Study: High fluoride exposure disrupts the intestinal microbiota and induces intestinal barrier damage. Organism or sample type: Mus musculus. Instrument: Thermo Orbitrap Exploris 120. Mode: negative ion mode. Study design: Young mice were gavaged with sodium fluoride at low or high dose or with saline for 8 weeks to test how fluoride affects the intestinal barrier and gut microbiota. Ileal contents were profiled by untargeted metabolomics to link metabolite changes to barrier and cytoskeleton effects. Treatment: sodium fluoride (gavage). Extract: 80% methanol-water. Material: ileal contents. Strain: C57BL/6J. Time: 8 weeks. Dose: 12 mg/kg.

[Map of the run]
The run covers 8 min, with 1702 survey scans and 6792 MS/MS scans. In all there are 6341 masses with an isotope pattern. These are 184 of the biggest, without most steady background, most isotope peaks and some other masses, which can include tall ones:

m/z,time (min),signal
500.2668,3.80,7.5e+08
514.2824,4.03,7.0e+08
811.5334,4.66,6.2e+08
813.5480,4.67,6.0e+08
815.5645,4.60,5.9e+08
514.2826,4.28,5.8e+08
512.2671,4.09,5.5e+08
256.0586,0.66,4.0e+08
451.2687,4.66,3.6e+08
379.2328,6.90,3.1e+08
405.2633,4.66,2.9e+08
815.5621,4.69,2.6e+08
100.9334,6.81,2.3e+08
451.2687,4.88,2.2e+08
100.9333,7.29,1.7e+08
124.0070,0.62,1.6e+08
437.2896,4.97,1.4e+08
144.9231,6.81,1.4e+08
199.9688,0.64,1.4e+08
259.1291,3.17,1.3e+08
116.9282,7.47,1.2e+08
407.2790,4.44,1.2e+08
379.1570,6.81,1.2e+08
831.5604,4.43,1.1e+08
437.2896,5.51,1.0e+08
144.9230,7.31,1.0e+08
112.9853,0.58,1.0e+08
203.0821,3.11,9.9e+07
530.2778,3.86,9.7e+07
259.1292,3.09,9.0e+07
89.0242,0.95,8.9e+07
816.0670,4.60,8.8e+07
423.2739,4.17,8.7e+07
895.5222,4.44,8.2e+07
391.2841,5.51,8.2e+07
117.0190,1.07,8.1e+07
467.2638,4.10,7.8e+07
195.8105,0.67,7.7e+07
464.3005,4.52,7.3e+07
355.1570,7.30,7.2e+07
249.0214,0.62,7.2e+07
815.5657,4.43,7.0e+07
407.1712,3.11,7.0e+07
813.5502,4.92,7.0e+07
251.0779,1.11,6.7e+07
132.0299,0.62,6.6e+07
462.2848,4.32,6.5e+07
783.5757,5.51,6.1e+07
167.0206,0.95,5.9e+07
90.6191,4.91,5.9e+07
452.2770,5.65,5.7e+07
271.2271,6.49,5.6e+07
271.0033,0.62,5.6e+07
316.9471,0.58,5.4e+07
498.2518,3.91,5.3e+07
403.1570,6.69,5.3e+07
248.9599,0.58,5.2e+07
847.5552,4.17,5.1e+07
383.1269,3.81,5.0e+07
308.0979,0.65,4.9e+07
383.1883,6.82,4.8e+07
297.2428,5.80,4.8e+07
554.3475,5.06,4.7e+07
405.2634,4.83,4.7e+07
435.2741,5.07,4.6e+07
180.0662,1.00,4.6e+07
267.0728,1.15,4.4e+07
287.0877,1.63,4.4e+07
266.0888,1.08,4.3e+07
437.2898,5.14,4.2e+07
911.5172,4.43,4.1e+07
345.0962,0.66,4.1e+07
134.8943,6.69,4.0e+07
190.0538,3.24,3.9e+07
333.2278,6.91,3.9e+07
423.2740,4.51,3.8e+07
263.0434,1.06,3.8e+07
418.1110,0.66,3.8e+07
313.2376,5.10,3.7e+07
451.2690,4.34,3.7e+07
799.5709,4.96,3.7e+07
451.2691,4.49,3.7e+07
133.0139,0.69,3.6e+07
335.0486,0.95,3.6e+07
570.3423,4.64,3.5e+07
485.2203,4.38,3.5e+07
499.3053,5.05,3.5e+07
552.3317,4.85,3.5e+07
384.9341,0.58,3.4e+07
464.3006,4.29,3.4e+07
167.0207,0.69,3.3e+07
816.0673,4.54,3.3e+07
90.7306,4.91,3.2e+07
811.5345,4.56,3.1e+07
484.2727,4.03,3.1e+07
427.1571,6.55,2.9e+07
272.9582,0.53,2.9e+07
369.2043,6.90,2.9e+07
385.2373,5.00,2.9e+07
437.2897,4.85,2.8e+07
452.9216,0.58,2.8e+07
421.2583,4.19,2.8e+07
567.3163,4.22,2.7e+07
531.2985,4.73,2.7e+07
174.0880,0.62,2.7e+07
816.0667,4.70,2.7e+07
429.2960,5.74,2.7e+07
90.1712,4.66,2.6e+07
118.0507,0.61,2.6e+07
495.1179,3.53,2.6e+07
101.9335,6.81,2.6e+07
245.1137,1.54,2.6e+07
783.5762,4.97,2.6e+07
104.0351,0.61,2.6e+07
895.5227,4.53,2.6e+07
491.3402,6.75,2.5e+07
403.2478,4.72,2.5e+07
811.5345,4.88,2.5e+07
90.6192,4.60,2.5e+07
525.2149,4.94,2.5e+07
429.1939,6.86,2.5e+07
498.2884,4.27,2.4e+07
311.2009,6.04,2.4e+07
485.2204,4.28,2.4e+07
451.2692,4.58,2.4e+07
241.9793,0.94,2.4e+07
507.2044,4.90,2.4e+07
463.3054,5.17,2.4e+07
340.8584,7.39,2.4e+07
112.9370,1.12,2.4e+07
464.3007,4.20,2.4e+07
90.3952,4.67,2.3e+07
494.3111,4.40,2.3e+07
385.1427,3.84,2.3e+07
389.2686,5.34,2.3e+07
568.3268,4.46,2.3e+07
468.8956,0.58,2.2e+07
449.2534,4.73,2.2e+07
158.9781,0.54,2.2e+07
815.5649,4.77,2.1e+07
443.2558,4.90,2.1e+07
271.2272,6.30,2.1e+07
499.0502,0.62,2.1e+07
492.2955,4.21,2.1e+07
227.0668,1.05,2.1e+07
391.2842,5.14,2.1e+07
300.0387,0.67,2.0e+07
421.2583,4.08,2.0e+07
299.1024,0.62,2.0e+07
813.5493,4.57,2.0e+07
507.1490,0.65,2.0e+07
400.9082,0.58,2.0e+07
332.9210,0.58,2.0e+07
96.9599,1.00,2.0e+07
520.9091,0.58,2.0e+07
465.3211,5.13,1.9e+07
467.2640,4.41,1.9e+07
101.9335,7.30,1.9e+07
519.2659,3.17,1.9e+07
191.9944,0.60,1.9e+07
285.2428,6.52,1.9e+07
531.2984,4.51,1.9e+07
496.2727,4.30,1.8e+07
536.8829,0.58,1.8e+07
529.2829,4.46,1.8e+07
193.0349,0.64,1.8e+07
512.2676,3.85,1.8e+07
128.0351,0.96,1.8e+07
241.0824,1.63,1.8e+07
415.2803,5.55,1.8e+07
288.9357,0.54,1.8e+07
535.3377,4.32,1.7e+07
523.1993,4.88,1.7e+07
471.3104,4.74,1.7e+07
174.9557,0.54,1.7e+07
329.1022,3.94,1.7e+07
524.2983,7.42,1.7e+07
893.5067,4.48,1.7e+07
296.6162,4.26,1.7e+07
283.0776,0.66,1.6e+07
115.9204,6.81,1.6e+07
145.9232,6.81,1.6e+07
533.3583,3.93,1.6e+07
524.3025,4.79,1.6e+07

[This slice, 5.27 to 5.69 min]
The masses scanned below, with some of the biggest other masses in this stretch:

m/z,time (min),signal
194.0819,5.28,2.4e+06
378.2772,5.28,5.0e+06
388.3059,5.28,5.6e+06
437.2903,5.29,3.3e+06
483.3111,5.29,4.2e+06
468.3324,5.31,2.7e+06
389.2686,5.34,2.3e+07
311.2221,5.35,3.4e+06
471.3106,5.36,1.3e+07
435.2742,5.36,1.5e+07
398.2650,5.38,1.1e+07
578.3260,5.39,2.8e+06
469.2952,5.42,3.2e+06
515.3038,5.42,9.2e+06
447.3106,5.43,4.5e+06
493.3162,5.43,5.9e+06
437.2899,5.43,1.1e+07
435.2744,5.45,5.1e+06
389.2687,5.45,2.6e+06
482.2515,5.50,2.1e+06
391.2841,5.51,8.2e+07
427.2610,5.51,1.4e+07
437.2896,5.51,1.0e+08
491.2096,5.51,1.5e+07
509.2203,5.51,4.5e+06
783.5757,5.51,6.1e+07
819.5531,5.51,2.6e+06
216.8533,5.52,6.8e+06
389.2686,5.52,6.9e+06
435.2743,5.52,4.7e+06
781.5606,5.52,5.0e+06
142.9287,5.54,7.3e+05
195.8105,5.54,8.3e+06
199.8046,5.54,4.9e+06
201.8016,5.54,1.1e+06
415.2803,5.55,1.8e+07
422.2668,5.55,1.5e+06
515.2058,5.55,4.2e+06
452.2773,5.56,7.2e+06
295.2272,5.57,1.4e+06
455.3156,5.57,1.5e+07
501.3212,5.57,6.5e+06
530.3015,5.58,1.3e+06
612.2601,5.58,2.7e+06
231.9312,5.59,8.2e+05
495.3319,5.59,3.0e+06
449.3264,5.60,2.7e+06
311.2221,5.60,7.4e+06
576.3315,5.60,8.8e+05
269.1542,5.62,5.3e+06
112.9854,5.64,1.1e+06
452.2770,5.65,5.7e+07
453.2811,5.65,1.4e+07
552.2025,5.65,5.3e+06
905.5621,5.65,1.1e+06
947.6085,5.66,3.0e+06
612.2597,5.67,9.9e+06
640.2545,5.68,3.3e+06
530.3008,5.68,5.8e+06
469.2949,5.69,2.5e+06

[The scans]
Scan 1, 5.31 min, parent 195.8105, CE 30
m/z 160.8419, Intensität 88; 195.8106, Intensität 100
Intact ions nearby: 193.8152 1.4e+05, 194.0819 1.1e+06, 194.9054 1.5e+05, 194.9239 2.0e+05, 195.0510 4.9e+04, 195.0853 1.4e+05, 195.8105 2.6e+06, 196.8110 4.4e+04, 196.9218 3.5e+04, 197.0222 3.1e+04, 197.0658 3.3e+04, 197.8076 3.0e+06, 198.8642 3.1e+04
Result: Reads as inorganic or metal-containing ion. A better scan would help confirm this.

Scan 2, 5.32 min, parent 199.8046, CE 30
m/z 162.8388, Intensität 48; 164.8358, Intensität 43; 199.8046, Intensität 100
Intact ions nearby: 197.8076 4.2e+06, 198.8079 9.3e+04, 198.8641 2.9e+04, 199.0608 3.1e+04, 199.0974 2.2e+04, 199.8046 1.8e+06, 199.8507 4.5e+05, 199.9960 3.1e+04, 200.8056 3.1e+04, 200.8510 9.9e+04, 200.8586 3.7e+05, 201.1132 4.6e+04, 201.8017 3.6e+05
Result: Reads as inorganic or metal-containing ion. A better scan would help confirm this.

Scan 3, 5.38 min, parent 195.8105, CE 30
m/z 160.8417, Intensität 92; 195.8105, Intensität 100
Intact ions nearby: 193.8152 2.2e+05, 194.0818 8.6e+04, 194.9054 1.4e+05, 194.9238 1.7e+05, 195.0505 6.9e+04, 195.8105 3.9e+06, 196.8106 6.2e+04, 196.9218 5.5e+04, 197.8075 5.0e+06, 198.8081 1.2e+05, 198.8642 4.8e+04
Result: Reads as inorganic or metal-containing ion. A better scan would help confirm this.

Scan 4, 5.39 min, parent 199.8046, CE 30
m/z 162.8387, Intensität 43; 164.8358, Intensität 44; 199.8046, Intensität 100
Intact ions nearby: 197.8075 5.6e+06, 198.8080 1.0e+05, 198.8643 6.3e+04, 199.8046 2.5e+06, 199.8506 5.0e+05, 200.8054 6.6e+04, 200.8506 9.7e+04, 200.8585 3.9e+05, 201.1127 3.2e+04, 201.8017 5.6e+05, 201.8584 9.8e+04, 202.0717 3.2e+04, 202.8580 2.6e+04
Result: Reads as inorganic or metal-containing ion. A better scan would help confirm this.

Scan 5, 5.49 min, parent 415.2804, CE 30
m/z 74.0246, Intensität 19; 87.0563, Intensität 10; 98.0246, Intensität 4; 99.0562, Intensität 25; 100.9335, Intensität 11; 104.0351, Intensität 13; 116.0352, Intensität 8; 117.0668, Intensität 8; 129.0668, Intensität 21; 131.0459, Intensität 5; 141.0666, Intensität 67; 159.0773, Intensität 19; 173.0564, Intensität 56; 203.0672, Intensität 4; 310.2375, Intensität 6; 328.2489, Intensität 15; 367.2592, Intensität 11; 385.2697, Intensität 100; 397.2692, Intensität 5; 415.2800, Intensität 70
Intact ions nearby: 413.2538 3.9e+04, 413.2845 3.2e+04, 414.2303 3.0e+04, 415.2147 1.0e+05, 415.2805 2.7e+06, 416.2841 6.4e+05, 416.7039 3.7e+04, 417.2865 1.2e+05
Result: C21H39N2O6-; most likely C21H40N2O6 as [M-H]-. No structure assigned. Class: Carboxylic acids and derivatives.
Structure candidates for C21H40N2O6 [M-H]-, most likely first: 0.15 CCCCCCCCCCCCCC(O)CC(=O)NCC(=O)NC(CO)C(=O)O (in silico); 0.03 CC(C)CCCCCCCCCCC(O)CC(=O)NCC(=O)NC(CO)C(=O)O (in silico); 0.82 not listed
Assigned peaks: 74.0246: C2H4NO2-; 87.0563: C3H7N2O-; 99.0562: C4H7N2O-; 104.0351: C3H6NO3-; 116.0352: C4H6NO3-; 117.0668: C4H9N2O2-; 129.0668: C5H9N2O2-; 131.0459: C4H7N2O3-; 141.0666: C6H9N2O2-; 159.0773: C6H11N2O3-; 173.0564: C6H9N2O4-; 203.0672: C7H11N2O5-; 310.2375: C18H32NO3- loss of C3H7NO3; 328.2489: C18H34NO4- loss of C3H5NO2; 367.2592: C20H35N2O4- loss of CH4O2; 385.2697: C20H37N2O5- loss of CH2O; 397.2692: C21H37N2O5- loss of H2O; 415.2800: C21H39N2O6- precursor

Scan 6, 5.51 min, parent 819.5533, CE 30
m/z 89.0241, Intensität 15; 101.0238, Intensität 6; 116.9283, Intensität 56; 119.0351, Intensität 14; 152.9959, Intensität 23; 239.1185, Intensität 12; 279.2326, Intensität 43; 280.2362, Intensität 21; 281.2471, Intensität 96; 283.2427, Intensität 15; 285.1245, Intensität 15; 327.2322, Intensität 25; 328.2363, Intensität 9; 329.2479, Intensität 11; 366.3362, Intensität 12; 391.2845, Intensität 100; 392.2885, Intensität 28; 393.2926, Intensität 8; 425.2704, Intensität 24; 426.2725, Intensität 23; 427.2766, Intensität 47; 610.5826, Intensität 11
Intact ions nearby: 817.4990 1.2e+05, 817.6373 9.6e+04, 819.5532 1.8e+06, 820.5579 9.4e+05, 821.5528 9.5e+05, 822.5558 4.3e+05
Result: The ion is C48H80ClO8-. This ion alone may not settle the call.
Assigned peaks: 89.0241: C3H5O3-; 101.0238: C4H5O3-; 119.0351: C4H7O4-; 152.9959: C4H6ClO4-; 279.2326: C18H31O2-; 281.2471: C18H33O2-; 283.2427: C21H31-; 327.2322: C22H31O2-; 329.2479: C22H33O2-; 391.2845: C24H39O4-; 427.2766: C28H40ClO-

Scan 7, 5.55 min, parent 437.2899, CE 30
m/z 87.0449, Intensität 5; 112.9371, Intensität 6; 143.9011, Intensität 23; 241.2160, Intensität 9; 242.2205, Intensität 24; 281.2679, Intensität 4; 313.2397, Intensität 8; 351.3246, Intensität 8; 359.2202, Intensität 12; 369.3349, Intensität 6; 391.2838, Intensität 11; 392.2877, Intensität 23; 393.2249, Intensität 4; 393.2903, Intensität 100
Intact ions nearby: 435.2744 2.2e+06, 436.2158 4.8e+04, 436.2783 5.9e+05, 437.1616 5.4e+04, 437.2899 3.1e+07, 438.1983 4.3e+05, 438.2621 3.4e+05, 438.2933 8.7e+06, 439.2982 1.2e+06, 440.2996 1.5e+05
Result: The ion is C25H41O6-. A better scan would help confirm this. Some main peaks are unassigned, so the spectrum may be mixed.

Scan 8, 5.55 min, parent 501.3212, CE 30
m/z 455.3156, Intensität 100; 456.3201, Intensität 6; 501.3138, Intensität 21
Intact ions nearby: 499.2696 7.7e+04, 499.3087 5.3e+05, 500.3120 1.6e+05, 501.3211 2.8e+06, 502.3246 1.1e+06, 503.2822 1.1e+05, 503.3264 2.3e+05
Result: The ion is C30H45O6-.
Assigned peaks: 455.3156: C29H43O4- loss of CH2O2

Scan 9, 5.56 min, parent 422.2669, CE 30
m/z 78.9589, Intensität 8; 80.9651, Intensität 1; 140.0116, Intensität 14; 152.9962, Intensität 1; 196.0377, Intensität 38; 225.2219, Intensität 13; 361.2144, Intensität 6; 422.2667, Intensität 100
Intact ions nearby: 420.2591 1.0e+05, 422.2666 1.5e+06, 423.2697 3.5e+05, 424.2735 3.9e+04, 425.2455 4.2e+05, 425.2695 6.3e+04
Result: The ion is C20H41NO6P-. Class: Glycerophospholipids.
Assigned peaks: 78.9589: O3P-; 140.0116: C2H7NO4P-; 196.0377: C5H11NO5P-; 225.2219: C15H29O- loss of C5H12NO5P; 361.2144: C18H34O5P- loss of C2H7NO; 422.2667: C20H41NO6P- precursor

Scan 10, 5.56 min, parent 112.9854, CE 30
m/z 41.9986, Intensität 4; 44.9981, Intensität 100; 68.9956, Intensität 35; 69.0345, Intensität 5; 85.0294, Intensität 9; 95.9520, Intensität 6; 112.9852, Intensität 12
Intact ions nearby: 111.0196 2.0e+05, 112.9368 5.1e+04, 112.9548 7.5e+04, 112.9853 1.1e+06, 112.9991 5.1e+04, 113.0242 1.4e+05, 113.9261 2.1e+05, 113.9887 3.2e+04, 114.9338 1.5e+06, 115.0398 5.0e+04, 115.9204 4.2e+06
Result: The ion is C2F3O2-. Some main peaks are unassigned, so the spectrum may be mixed.

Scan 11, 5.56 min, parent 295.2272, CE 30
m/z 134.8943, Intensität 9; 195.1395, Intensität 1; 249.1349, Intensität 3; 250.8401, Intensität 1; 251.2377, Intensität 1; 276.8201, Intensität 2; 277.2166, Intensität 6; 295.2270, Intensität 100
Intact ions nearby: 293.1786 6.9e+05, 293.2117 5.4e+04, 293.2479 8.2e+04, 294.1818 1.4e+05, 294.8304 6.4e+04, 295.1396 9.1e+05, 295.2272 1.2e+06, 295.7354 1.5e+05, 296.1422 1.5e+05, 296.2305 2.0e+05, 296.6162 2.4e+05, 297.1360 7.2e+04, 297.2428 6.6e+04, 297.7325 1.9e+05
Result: The ion is C18H31O3-.

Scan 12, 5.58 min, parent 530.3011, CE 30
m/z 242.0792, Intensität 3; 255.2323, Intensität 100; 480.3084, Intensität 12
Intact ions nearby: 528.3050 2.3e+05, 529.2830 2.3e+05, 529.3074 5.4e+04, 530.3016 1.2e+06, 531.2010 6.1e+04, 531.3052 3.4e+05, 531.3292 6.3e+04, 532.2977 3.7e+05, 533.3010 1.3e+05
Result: Likely the lipid LPC 16:0 (C24H50NO7P, [M+Cl]-).
Assigned peaks: 255.2323: C16H31O2-

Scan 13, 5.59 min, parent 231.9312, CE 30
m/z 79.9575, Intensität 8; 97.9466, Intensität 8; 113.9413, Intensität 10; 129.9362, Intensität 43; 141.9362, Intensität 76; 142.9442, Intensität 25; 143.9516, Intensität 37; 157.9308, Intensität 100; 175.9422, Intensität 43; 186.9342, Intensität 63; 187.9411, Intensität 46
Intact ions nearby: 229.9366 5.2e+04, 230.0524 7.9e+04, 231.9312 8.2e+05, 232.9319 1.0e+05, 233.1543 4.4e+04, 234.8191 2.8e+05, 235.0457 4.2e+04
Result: Reads as inorganic or metal-containing ion.

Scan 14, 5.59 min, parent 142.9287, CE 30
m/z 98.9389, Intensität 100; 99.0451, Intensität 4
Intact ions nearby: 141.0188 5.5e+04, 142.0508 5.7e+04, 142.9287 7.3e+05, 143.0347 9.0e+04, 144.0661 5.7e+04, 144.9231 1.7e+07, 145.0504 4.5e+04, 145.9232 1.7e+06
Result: Reads as inorganic or metal-containing ion.

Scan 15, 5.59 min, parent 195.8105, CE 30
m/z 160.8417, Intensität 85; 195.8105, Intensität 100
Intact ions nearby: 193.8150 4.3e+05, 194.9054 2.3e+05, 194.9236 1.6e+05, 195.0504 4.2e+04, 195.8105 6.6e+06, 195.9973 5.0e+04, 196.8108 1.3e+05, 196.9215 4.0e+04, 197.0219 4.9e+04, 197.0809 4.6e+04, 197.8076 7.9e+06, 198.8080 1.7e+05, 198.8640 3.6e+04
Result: Reads as inorganic or metal-containing ion. A better scan would help confirm this.

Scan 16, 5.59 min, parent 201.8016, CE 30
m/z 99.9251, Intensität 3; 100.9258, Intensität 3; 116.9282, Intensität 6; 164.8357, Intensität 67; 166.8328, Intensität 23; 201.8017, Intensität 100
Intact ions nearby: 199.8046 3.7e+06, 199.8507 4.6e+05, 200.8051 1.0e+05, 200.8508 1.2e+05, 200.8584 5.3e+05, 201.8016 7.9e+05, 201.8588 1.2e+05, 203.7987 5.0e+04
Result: Reads as inorganic or metal-containing ion.

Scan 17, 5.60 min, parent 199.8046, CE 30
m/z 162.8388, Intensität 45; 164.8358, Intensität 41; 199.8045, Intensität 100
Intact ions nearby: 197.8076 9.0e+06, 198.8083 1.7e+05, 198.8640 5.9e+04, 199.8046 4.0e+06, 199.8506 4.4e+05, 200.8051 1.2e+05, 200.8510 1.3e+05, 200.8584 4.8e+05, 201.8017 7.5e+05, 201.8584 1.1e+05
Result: Reads as inorganic or metal-containing ion. A better scan would help confirm this.

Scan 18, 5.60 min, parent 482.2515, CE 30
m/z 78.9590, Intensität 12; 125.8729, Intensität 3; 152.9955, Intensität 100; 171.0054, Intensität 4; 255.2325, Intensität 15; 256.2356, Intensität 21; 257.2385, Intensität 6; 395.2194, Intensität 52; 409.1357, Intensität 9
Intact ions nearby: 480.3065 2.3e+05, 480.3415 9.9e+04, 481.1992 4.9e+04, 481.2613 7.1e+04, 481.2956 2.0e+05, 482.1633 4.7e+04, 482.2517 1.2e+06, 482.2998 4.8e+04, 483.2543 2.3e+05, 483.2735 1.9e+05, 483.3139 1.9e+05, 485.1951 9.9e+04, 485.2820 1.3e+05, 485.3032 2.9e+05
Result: A weak lead: LPS 15:0, C21H42NO9P, [M-H]-.
Assigned peaks: 78.9590: O3P-; 152.9955: C3H6O5P-; 255.2325: C16H31O2-; 395.2194: C18H36O7P- loss of C3H5NO2

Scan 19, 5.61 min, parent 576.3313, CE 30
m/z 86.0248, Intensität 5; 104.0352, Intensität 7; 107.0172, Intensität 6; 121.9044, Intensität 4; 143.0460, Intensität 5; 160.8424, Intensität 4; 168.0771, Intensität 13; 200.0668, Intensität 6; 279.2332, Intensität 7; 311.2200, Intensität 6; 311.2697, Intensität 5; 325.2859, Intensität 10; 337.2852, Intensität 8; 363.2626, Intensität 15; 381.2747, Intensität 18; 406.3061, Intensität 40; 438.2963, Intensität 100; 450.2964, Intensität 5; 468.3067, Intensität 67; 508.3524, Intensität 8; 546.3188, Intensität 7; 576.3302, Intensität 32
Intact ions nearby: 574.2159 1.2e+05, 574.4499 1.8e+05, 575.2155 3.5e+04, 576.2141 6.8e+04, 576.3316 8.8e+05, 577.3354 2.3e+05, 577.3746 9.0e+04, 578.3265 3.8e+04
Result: No confident match or formula.

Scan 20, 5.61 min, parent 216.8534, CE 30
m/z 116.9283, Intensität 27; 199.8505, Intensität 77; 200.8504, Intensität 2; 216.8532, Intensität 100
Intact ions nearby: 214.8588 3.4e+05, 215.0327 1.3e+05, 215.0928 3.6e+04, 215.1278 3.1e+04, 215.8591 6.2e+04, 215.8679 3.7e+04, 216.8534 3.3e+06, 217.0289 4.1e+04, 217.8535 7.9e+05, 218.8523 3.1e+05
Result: Reads as inorganic or metal-containing ion.

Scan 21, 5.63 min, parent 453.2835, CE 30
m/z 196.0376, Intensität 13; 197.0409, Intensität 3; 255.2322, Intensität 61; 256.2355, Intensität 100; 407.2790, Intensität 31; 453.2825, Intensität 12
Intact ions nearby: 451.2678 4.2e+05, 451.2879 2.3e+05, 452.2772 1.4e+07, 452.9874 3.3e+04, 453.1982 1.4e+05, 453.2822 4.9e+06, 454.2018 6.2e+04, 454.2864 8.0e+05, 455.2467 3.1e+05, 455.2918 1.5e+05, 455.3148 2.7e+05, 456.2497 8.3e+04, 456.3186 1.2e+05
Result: The ion is C25H41O7-. A better scan would help confirm this.
Assigned peaks: 196.0376: C9H8O5-•; 255.2322: C16H31O2- loss of C9H10O5; 407.2790: C24H39O5- loss of CH2O2; 453.2825: C25H41O7- precursor

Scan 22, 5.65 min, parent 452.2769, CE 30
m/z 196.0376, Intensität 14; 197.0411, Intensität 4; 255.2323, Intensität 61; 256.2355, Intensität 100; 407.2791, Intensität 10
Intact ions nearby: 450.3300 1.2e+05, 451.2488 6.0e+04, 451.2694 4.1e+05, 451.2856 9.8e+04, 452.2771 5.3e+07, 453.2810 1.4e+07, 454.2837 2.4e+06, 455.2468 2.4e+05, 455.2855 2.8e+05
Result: lysophosphatidylethanolamine; LPE 16:0; C21H44NO7P; [M-H]-.
Assigned peaks: 196.0376: C5H11NO5P-; 255.2323: C16H31O2- loss of C5H12NO5P

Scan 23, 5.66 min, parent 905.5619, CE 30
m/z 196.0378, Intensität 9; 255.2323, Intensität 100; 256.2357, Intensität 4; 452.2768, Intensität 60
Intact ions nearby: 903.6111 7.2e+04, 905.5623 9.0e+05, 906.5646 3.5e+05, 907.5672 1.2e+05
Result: Comes out with scan 22, and together they fit one molecule, C21H44NO7P, as [M-H]- there and [2M-H]- here. That would make the ion C42H87N2O14P2-.
Assigned peaks: 196.0378: C5H11NO5P-; 255.2323: C16H31O2-; 452.2768: C21H43NO7P-

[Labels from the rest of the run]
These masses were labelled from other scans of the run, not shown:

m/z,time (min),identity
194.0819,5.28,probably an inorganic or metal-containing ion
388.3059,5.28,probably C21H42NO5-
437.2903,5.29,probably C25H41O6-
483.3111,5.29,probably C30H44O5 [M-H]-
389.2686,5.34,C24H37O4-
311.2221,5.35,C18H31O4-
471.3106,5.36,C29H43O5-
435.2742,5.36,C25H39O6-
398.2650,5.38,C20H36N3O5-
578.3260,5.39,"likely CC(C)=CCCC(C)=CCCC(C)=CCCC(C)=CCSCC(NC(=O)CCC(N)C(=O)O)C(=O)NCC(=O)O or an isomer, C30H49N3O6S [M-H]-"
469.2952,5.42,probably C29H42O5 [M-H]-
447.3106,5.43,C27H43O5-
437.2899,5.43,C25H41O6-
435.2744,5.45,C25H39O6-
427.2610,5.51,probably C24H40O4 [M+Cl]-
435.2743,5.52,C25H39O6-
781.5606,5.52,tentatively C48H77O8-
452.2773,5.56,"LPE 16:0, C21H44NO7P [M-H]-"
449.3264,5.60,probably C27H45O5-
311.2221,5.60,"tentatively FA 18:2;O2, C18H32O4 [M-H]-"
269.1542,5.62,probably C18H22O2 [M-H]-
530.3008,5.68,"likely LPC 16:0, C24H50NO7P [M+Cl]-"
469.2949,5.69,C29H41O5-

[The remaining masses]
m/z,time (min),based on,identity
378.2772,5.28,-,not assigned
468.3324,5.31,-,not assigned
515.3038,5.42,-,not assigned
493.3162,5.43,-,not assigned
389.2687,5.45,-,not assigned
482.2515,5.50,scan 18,"tentatively LPS 15:0, C21H42NO9P [M-H]-"
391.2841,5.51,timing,probably [M-H]- of the molecule that gives 427.2610 (C24H40O4)
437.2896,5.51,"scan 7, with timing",probably [M+HCOO]- of the molecule that gives 427.2610 (C24H40O4)
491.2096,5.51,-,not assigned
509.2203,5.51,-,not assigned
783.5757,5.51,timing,probably [2M-H]- of the molecule that gives 427.2610 (C24H40O4)
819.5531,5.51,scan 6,probably C48H80ClO8-
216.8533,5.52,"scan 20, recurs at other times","probably an inorganic or metal-containing ion (perhaps background, or a peak's tail)"
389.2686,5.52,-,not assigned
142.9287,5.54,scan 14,probably an inorganic or metal-containing ion
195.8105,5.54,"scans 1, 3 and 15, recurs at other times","probably an inorganic or metal-containing ion (perhaps background, or a peak's tail)"
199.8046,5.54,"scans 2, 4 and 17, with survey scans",probably an isotope peak of 197.8076
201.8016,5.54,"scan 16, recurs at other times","probably an inorganic or metal-containing ion (perhaps background, or a peak's tail)"
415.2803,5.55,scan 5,probably C21H40N2O6 [M-H]-
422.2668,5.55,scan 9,C20H41NO6P-
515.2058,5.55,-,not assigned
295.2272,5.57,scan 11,probably C18H31O3-
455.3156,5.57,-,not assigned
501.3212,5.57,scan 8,C30H45O6-
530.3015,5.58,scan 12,"likely LPC 16:0, C24H50NO7P [M+Cl]-"
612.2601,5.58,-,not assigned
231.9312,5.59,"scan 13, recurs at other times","probably an inorganic or metal-containing ion (perhaps background, or a peak's tail)"
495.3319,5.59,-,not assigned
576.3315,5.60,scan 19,not assigned
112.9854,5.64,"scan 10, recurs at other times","probably C2F3O2- (the spectrum may be mixed) (perhaps background, or a peak's tail)"
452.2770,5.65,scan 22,"LPE 16:0, C21H44NO7P [M-H]-"
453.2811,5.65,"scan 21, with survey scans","probably an isotope peak of 452.2770, and not the ion that its scan alone suggests"
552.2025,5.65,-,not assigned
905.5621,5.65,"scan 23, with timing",probably [2M-H]- of the molecule that gives 452.2770 (LPE 16:0)
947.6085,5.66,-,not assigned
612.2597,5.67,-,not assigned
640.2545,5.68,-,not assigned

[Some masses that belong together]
- At 5.51 min, 4 masses probably come from one molecule, C24H40O4: 427.2610 [M+Cl]-, 391.2841 [M-H]-, 437.2896 [M+HCOO]- and 783.5757 [2M-H]-.
- At 5.65 min, 2 masses probably come from one molecule, LPE 16:0 (C21H44NO7P): 452.2770 [M-H]- and 905.5621 [2M-H]-.